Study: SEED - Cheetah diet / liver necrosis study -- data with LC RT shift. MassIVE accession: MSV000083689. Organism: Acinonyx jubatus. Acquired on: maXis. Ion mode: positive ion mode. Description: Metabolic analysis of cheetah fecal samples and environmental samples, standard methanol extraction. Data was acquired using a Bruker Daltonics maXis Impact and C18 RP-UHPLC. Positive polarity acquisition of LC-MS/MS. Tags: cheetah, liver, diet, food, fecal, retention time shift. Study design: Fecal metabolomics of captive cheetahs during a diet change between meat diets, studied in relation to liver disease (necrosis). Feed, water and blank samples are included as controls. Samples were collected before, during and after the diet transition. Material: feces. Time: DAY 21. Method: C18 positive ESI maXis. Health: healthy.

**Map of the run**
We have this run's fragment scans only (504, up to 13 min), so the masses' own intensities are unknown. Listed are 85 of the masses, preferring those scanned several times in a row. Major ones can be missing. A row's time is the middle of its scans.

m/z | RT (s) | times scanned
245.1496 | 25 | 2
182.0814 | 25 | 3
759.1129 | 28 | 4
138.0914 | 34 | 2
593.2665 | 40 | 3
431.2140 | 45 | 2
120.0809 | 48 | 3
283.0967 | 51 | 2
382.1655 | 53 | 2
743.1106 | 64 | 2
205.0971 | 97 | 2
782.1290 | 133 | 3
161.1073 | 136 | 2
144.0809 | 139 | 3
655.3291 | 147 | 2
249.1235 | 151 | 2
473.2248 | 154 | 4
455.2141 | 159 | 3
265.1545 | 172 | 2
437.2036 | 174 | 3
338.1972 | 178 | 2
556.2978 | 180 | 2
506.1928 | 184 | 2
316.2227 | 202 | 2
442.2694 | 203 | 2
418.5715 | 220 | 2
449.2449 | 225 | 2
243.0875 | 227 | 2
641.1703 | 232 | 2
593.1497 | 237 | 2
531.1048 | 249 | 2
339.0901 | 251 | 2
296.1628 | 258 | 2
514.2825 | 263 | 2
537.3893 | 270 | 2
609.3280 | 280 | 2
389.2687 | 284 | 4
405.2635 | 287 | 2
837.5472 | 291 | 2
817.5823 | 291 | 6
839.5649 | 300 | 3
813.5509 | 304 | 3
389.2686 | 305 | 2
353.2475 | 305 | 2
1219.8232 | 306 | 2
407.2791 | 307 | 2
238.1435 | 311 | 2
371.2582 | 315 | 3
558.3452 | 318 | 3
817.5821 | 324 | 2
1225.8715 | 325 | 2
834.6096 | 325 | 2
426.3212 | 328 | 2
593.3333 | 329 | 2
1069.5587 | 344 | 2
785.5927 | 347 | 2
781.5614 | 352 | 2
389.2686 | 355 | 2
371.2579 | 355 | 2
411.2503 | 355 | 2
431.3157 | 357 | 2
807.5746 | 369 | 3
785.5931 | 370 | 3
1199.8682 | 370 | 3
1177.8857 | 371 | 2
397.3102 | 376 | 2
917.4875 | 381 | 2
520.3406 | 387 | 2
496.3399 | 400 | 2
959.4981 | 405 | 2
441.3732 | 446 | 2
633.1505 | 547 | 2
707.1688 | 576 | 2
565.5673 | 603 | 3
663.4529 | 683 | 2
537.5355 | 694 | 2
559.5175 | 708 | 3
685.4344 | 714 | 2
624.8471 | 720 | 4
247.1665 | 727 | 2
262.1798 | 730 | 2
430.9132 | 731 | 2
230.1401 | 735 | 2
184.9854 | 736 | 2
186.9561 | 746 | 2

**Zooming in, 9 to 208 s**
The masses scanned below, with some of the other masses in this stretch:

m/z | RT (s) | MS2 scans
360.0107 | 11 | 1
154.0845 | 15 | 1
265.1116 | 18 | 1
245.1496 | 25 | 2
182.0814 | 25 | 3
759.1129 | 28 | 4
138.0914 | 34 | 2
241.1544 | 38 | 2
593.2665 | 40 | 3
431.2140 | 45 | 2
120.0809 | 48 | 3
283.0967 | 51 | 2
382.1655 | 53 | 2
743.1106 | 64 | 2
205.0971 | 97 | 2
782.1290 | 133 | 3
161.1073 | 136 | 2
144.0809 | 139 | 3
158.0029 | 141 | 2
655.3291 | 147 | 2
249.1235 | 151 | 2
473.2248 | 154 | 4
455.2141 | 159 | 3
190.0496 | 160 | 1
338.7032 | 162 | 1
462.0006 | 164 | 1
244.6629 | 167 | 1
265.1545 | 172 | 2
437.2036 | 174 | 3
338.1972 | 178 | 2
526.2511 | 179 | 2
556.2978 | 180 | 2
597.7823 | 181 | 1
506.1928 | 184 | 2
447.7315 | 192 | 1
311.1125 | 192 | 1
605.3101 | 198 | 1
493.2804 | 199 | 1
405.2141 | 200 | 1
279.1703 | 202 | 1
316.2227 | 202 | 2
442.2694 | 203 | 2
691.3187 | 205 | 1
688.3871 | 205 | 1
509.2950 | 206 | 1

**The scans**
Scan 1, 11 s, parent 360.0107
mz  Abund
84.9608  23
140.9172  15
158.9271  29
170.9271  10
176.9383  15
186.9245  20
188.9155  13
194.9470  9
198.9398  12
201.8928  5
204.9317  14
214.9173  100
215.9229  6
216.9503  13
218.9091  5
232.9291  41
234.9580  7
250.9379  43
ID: Reads as inorganic or metal-containing ion.

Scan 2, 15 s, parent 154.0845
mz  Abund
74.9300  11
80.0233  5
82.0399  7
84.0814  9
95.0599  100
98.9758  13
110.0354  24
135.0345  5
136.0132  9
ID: By mass alone: 95.0599 C5H7N2+, 82.0399 C3H4N3+.

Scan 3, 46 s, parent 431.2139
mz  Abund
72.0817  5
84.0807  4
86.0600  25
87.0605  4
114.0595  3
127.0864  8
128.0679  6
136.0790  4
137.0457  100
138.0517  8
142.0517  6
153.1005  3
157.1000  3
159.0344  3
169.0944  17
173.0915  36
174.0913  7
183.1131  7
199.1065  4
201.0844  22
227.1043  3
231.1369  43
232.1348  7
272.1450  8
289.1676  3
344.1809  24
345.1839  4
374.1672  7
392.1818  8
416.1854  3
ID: Ion C18H31N4O8+, likely [M+H]+ of C18H30N4O8; structure open. A better scan would help confirm this.
Fragment ions:
  344.1809 C15H26N3O6+ loss of C3H5NO2
  272.1450 C8H22N3O7+ loss of C10H9NO
  183.1131 C9H15N2O2+
  174.0913 C11H12NO+
  173.0915 C7H13N2O3+
  137.0457 C5H5N4O+
  127.0864 C6H11N2O+
  86.0600 C4H8NO+
  72.0817 C4H10N+
Chance of each structure for C18H30N4O8 [M+H]+:
  CC(C)C(NC(=O)C1CC(O)CN1C(=O)C1CC(O)CN1C(=O)C(N)CO)C(=O)O (in silico) 16%
  not listed 84%

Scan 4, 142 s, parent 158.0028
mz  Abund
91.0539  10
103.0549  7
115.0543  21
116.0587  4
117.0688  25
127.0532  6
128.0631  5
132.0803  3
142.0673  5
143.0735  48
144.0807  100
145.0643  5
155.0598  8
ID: Unassigned.

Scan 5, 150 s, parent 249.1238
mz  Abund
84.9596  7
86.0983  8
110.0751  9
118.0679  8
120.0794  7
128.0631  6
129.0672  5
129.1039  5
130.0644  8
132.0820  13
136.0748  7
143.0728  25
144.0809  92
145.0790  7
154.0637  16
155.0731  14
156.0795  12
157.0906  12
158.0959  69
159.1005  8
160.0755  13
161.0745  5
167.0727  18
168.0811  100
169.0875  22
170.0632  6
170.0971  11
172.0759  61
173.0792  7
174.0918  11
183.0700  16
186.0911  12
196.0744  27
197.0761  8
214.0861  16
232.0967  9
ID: Best ion formula, uncertain: C13H17N2O3+. Possibly formed in the source.
Fragment ions:
  232.0967 C13H14NO3+ loss of NH3
  214.0861 C13H12NO2+ loss of H2O + NH3
  186.0911 C12H12NO+ loss of CH5NO2
  174.0918 C11H12NO+ loss of C2H5NO2
  172.0759 C11H10NO+ loss of C2H7NO2
  170.0971 C12H12N+ loss of CH5NO3
  168.0811 C12H10N+
  167.0727 C12H9N+•
  160.0755 C10H10NO+ loss of C3H7NO2
  158.0959 C11H12N+ loss of C2H5NO3
  155.0731 C11H9N+•
  144.0809 C10H10N+ loss of C3H7NO3
  143.0728 C10H9N+•
  136.0748 C8H10NO+ loss of C5H7NO2
  130.0644 C9H8N+ loss of C4H9NO3

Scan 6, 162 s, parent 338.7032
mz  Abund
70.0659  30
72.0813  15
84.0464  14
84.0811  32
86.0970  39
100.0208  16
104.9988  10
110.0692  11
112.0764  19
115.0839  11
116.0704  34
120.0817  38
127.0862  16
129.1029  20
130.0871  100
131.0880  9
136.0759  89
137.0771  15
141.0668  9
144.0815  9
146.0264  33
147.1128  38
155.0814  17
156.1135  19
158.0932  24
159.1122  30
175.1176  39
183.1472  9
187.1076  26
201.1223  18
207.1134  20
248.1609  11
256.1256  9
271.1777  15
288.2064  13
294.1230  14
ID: By mass alone: 136.0759 C8H10NO+, 127.0862 C6H11N2O+, 116.0704 C5H10NO2+, 84.0811 C5H10N+, 72.0813 C4H10N+. Commonly read as 136.0759 (tyrosine immonium), 84.0811 (lysine or pipecolate immonium), though other structures fit.

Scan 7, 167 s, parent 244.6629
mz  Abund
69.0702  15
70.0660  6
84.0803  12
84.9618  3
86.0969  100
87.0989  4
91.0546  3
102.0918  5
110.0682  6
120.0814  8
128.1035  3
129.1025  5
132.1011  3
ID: No confident match or formula.

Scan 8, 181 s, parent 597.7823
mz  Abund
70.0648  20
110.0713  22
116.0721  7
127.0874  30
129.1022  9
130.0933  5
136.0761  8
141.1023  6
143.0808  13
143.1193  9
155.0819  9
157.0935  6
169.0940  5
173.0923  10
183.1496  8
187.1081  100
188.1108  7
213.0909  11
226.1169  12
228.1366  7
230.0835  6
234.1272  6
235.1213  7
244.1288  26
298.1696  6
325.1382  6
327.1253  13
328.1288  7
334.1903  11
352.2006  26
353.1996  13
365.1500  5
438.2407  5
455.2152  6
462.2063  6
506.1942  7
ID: By mass alone: 173.0923 C7H13N2O3+, 155.0819 C7H11N2O2+, 141.1023 C7H13N2O+, 136.0761 C8H10NO+, 129.1022 C6H13N2O+, 110.0713 C5H8N3+, 70.0648 C4H8N+. Commonly read as 110.0713 (histidine immonium), 70.0648 (proline immonium), though other structures fit.

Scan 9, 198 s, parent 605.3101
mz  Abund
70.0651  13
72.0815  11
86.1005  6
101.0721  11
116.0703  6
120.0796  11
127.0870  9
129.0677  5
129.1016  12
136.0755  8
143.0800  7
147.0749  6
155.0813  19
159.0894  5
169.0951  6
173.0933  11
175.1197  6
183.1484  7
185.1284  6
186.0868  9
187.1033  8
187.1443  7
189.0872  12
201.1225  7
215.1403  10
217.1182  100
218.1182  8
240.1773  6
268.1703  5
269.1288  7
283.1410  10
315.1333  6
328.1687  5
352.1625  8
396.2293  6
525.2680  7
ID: By mass alone: 155.0813 C7H11N2O2+, 136.0755 C8H10NO+, 127.0870 C6H11N2O+, 116.0703 C5H10NO2+, 70.0651 C4H8N+.

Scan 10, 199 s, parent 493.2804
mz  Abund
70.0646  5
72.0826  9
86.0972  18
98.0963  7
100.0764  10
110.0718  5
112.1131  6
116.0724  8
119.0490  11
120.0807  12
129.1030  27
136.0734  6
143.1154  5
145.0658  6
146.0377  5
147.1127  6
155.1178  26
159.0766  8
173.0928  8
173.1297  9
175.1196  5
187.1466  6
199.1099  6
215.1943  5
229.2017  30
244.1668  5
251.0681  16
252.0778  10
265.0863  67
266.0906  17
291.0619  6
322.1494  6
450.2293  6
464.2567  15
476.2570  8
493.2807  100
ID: Ion C28H37N4O4+, likely [M+H]+ of C28H36N4O4; structure open. A better scan would help confirm this.
Fragment ions:
  493.2807 precursor
  265.0863 C17H13O3+
  252.0778 C16H12O3+•
  251.0681 C14H9N3O2+•
  229.2017 C11H25N4O+
  175.1196 C6H15N4O2+
  173.0928 C7H13N2O3+
  159.0766 C6H11N2O3+
  155.1178 C8H15N2O+
  147.1127 C6H15N2O2+
  129.1030 C6H13N2O+
  120.0807 C8H10N+
  119.0490 C8H7O+
  110.0718 C5H8N3+
  100.0764 C5H10NO+
  98.0963 C6H12N+
  86.0972 C5H12N+
  70.0646 C4H8N+
Chance of each structure for C28H36N4O4 [M+H]+:
  O=C1C2c3cc(ccc3OC2c2ccc(O)cc2)C2CC(O)=NCCCN1CCCCNCCCN2 28%
  O=C1CC2NCCCNCCCCN(CCCN1)C(=O)C=Cc1ccc(O)c(c1)Oc1ccc2cc1 10%
  O=C1CC2NCCCNCCCCN(CCCN1)C(=O)C1c3c(cccc32)OC1c1ccc(O)cc1 9%
  O=C1CC2NCCCCNCCCN(CCCN1)C(=O)C1c3cc2ccc3OC1c1ccc(O)cc1 5%
  not listed 48%

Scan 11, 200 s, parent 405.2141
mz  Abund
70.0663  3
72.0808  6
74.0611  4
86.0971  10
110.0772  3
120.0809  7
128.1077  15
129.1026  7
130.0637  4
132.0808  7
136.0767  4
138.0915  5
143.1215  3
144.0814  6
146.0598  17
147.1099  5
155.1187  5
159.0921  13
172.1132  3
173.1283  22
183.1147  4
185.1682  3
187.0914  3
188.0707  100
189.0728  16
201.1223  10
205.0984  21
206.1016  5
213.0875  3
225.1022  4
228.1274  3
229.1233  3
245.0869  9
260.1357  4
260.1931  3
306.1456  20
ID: Likely CC(C)C(N)C(=O)NC(C(=O)NC(Cc1c[nH]c2ccccc12)C(=O)O)C(C)O or a close isomer (C20H28N4O5, [M+H]+). Likely class: Polypeptides.
Fragment ions:
  306.1456 C15H20N3O4+ loss of C5H9NO
  201.1223 C9H17N2O3+
  188.0707 C11H10NO2+
  173.1283 C8H17N2O2+
  159.0921 C10H11N2+
  155.1187 C8H15N2O+
  146.0598 C9H8NO+
  144.0814 C10H10N+
  138.0915 C8H12NO+
  132.0808 C9H10N+
  129.1026 C6H13N2O+
  128.1077 C7H14NO+
  120.0809 C8H10N+
  86.0971 C5H12N+
  72.0808 C4H10N+

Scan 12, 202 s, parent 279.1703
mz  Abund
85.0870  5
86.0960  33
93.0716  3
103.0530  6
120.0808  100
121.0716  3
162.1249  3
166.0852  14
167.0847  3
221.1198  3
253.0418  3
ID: [M+H]+ of C15H22N2O3; a weak lead is H-Phe-Leu-OH, CC(C)CC(NC(=O)C(N)Cc1ccccc1)C(=O)O or something close to it. Likely class: Carboxylic acids and derivatives.
Fragment ions:
  166.0852 C9H12NO2+ loss of C6H11NO
  120.0808 C8H10N+ loss of C7H13NO3
  86.0960 C5H12N+ loss of C10H11NO3

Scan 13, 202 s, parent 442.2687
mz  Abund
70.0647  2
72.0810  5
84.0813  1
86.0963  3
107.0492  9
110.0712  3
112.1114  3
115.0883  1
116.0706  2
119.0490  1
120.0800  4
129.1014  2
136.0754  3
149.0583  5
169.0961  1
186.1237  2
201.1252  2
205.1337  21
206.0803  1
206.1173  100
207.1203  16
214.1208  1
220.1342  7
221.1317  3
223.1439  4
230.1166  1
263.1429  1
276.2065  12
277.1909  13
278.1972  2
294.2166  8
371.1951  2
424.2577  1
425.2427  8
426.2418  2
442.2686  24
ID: Ion C25H36N3O4+, likely [M+H]+ of C25H35N3O4; structure open. Likely class: Phenols.
Fragment ions:
  442.2686 precursor
  425.2427 C25H33N2O4+ loss of NH3
  294.2166 C16H28N3O2+ loss of C9H8O2
  277.1909 C16H25N2O2+ loss of C9H11NO2
  276.2065 C16H26N3O+ loss of C9H10O3
  206.1173 C12H16NO2+
  205.1337 C12H17N2O+
  120.0800 C8H10N+
  107.0492 C7H7O+
  72.0810 C4H10N+
Chance of each structure for C25H35N3O4 [M+H]+:
  NCCCCN(CCCNC(=O)CCc1ccc(O)cc1)C(=O)CCc1ccc(O)cc1 (in silico) 11%
  O=C(CCc1ccc(O)cc1)NCCCCNCCCNC(=O)CCc1ccc(O)cc1 (in silico) 5%
  not listed 84%

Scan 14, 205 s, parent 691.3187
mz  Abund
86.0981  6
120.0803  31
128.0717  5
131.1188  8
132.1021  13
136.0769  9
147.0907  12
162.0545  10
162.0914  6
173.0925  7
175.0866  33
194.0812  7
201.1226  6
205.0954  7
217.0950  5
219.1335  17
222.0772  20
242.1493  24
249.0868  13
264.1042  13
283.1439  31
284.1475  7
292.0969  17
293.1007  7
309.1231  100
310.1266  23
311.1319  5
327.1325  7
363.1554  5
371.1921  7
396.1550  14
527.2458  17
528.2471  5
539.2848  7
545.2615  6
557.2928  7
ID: Best ion formula, uncertain: C33H47N4O12+. A better scan would help confirm this.
Fragment ions:
  545.2615 C27H37N4O8+ loss of C6H10O4
  527.2458 C24H37N3O10+•
  396.1550 C21H22N3O5+
  363.1554 C18H23N2O6+
  309.1231 C18H17N2O3+
  292.0969 C18H14NO3+
  283.1439 C17H19N2O2+
  249.0868 C12H13N2O4+
  242.1493 C11H20N3O3+
  219.1335 C9H19N2O4+
  201.1226 C9H17N2O3+
  194.0812 C10H12NO3+
  175.0866 C10H11N2O+
  173.0925 C7H13N2O3+
  162.0914 C10H12NO+
  162.0545 C9H8NO2+
  147.0907 C9H11N2+
  132.1021 C6H14NO2+
  131.1188 C6H15N2O+
  120.0803 C8H10N+

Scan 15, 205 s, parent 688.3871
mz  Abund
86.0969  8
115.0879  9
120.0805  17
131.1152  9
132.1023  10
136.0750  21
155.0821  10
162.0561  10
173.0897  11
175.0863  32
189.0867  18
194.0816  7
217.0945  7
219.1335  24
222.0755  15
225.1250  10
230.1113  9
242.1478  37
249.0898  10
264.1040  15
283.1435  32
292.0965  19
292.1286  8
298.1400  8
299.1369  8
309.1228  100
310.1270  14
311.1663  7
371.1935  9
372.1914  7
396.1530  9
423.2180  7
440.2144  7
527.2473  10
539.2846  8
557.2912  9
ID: Best ion formula, uncertain: C30H54N7O11+.
Fragment ions:
  557.2912 C24H41N6O9+ loss of C6H13NO2
  440.2144 C19H30N5O7+
  372.1914 C20H26N3O4+
  311.1663 C9H23N6O6+
  309.1228 C18H17N2O3+
  292.1286 C14H18N3O4+
  292.0965 C18H14NO3+
  283.1435 C17H19N2O2+
  242.1478 C9H18N6O2+•
  222.0755 C11H12NO4+
  219.1335 C9H19N2O4+
  194.0816 C10H12NO3+
  189.0867 C7H13N2O4+
  175.0863 C10H11N2O+
  155.0821 C7H11N2O2+
  136.0750 C8H10NO+
  132.1023 C6H14NO2+
  120.0805 C8H10N+
  86.0969 C5H12N+

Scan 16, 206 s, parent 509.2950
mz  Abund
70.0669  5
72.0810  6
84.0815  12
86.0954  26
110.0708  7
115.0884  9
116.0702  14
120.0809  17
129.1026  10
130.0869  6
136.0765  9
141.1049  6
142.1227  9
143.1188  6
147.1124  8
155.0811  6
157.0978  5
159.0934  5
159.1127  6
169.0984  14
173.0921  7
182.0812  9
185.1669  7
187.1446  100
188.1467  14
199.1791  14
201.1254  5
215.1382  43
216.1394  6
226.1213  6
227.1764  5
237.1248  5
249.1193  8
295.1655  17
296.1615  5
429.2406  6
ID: Ion C25H41N4O7+, likely [M+H]+ of C25H40N4O7; structure open.
Fragment ions:
  295.1655 C15H23N2O4+
  249.1193 C8H17N4O5+
  215.1382 C10H19N2O3+
  187.1446 C9H19N2O2+
  182.0812 C9H12NO3+
  173.0921 C7H13N2O3+
  159.1127 C7H15N2O2+
  157.0978 C7H13N2O2+
  155.0811 C7H11N2O2+
  147.1124 C6H15N2O2+
  143.1188 C7H15N2O+
  142.1227 C8H16NO+
  136.0765 C8H10NO+
  130.0869 C6H12NO2+
  129.1026 C6H13N2O+
  120.0809 C8H10N+
  116.0702 C5H10NO2+
  110.0708 C5H8N3+
  84.0815 C5H10N+
  72.0810 C4H10N+

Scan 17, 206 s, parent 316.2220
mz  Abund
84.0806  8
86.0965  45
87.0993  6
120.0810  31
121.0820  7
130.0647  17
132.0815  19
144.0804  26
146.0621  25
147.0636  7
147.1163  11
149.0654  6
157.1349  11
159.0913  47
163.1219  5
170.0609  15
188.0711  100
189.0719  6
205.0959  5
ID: Best ion formula, uncertain: C15H30N3O4+.
Fragment ions:
  170.0609 C11H8NO+
  163.1219 C10H15N2+
  159.0913 C10H11N2+
  147.1163 C11H15+
  144.0804 C10H10N+
  132.0815 C9H10N+
  130.0647 C9H8N+
  120.0810 C8H10N+
  86.0965 C5H12N+
  84.0806 C5H10N+

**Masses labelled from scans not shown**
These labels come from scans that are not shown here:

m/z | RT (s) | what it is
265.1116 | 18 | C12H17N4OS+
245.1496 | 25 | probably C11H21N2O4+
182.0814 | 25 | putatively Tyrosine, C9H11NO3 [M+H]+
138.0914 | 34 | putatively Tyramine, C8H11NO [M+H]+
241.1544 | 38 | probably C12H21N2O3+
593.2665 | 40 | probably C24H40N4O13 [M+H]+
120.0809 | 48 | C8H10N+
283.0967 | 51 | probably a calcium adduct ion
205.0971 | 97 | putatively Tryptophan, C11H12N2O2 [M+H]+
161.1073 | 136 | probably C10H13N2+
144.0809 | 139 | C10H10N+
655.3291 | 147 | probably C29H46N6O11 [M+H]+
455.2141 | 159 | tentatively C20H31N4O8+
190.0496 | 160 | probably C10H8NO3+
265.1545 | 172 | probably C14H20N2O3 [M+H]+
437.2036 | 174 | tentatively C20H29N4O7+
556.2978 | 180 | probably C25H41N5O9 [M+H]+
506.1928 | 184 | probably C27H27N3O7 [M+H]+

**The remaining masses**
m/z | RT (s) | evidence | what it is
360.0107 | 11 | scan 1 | probably an inorganic or metal-containing ion
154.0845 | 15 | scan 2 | no label
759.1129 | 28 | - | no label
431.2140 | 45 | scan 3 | probably C18H30N4O8 [M+H]+
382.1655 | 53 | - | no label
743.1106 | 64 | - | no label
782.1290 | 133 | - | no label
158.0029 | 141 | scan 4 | no label
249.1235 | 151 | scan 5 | tentatively C13H17N2O3+
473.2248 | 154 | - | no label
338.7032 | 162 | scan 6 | no label
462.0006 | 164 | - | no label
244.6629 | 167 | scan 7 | no label
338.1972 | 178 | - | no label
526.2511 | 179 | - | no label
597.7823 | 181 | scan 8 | no label
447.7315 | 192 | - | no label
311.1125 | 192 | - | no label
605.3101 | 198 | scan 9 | no label
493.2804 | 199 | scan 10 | probably C28H36N4O4 [M+H]+
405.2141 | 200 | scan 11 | likely CC(C)C(N)C(=O)NC(C(=O)NC(Cc1c[nH]c2ccccc12)C(=O)O)C(C)O or an isomer, C20H28N4O5 [M+H]+
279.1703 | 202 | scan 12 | tentatively H-Phe-Leu-OH or an isomer, C15H22N2O3 [M+H]+
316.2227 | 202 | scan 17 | tentatively C15H30N3O4+
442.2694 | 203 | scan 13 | probably C25H35N3O4 [M+H]+
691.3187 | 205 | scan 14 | tentatively C33H47N4O12+
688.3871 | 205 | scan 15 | tentatively C30H54N7O11+
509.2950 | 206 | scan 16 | probably C25H40N4O7 [M+H]+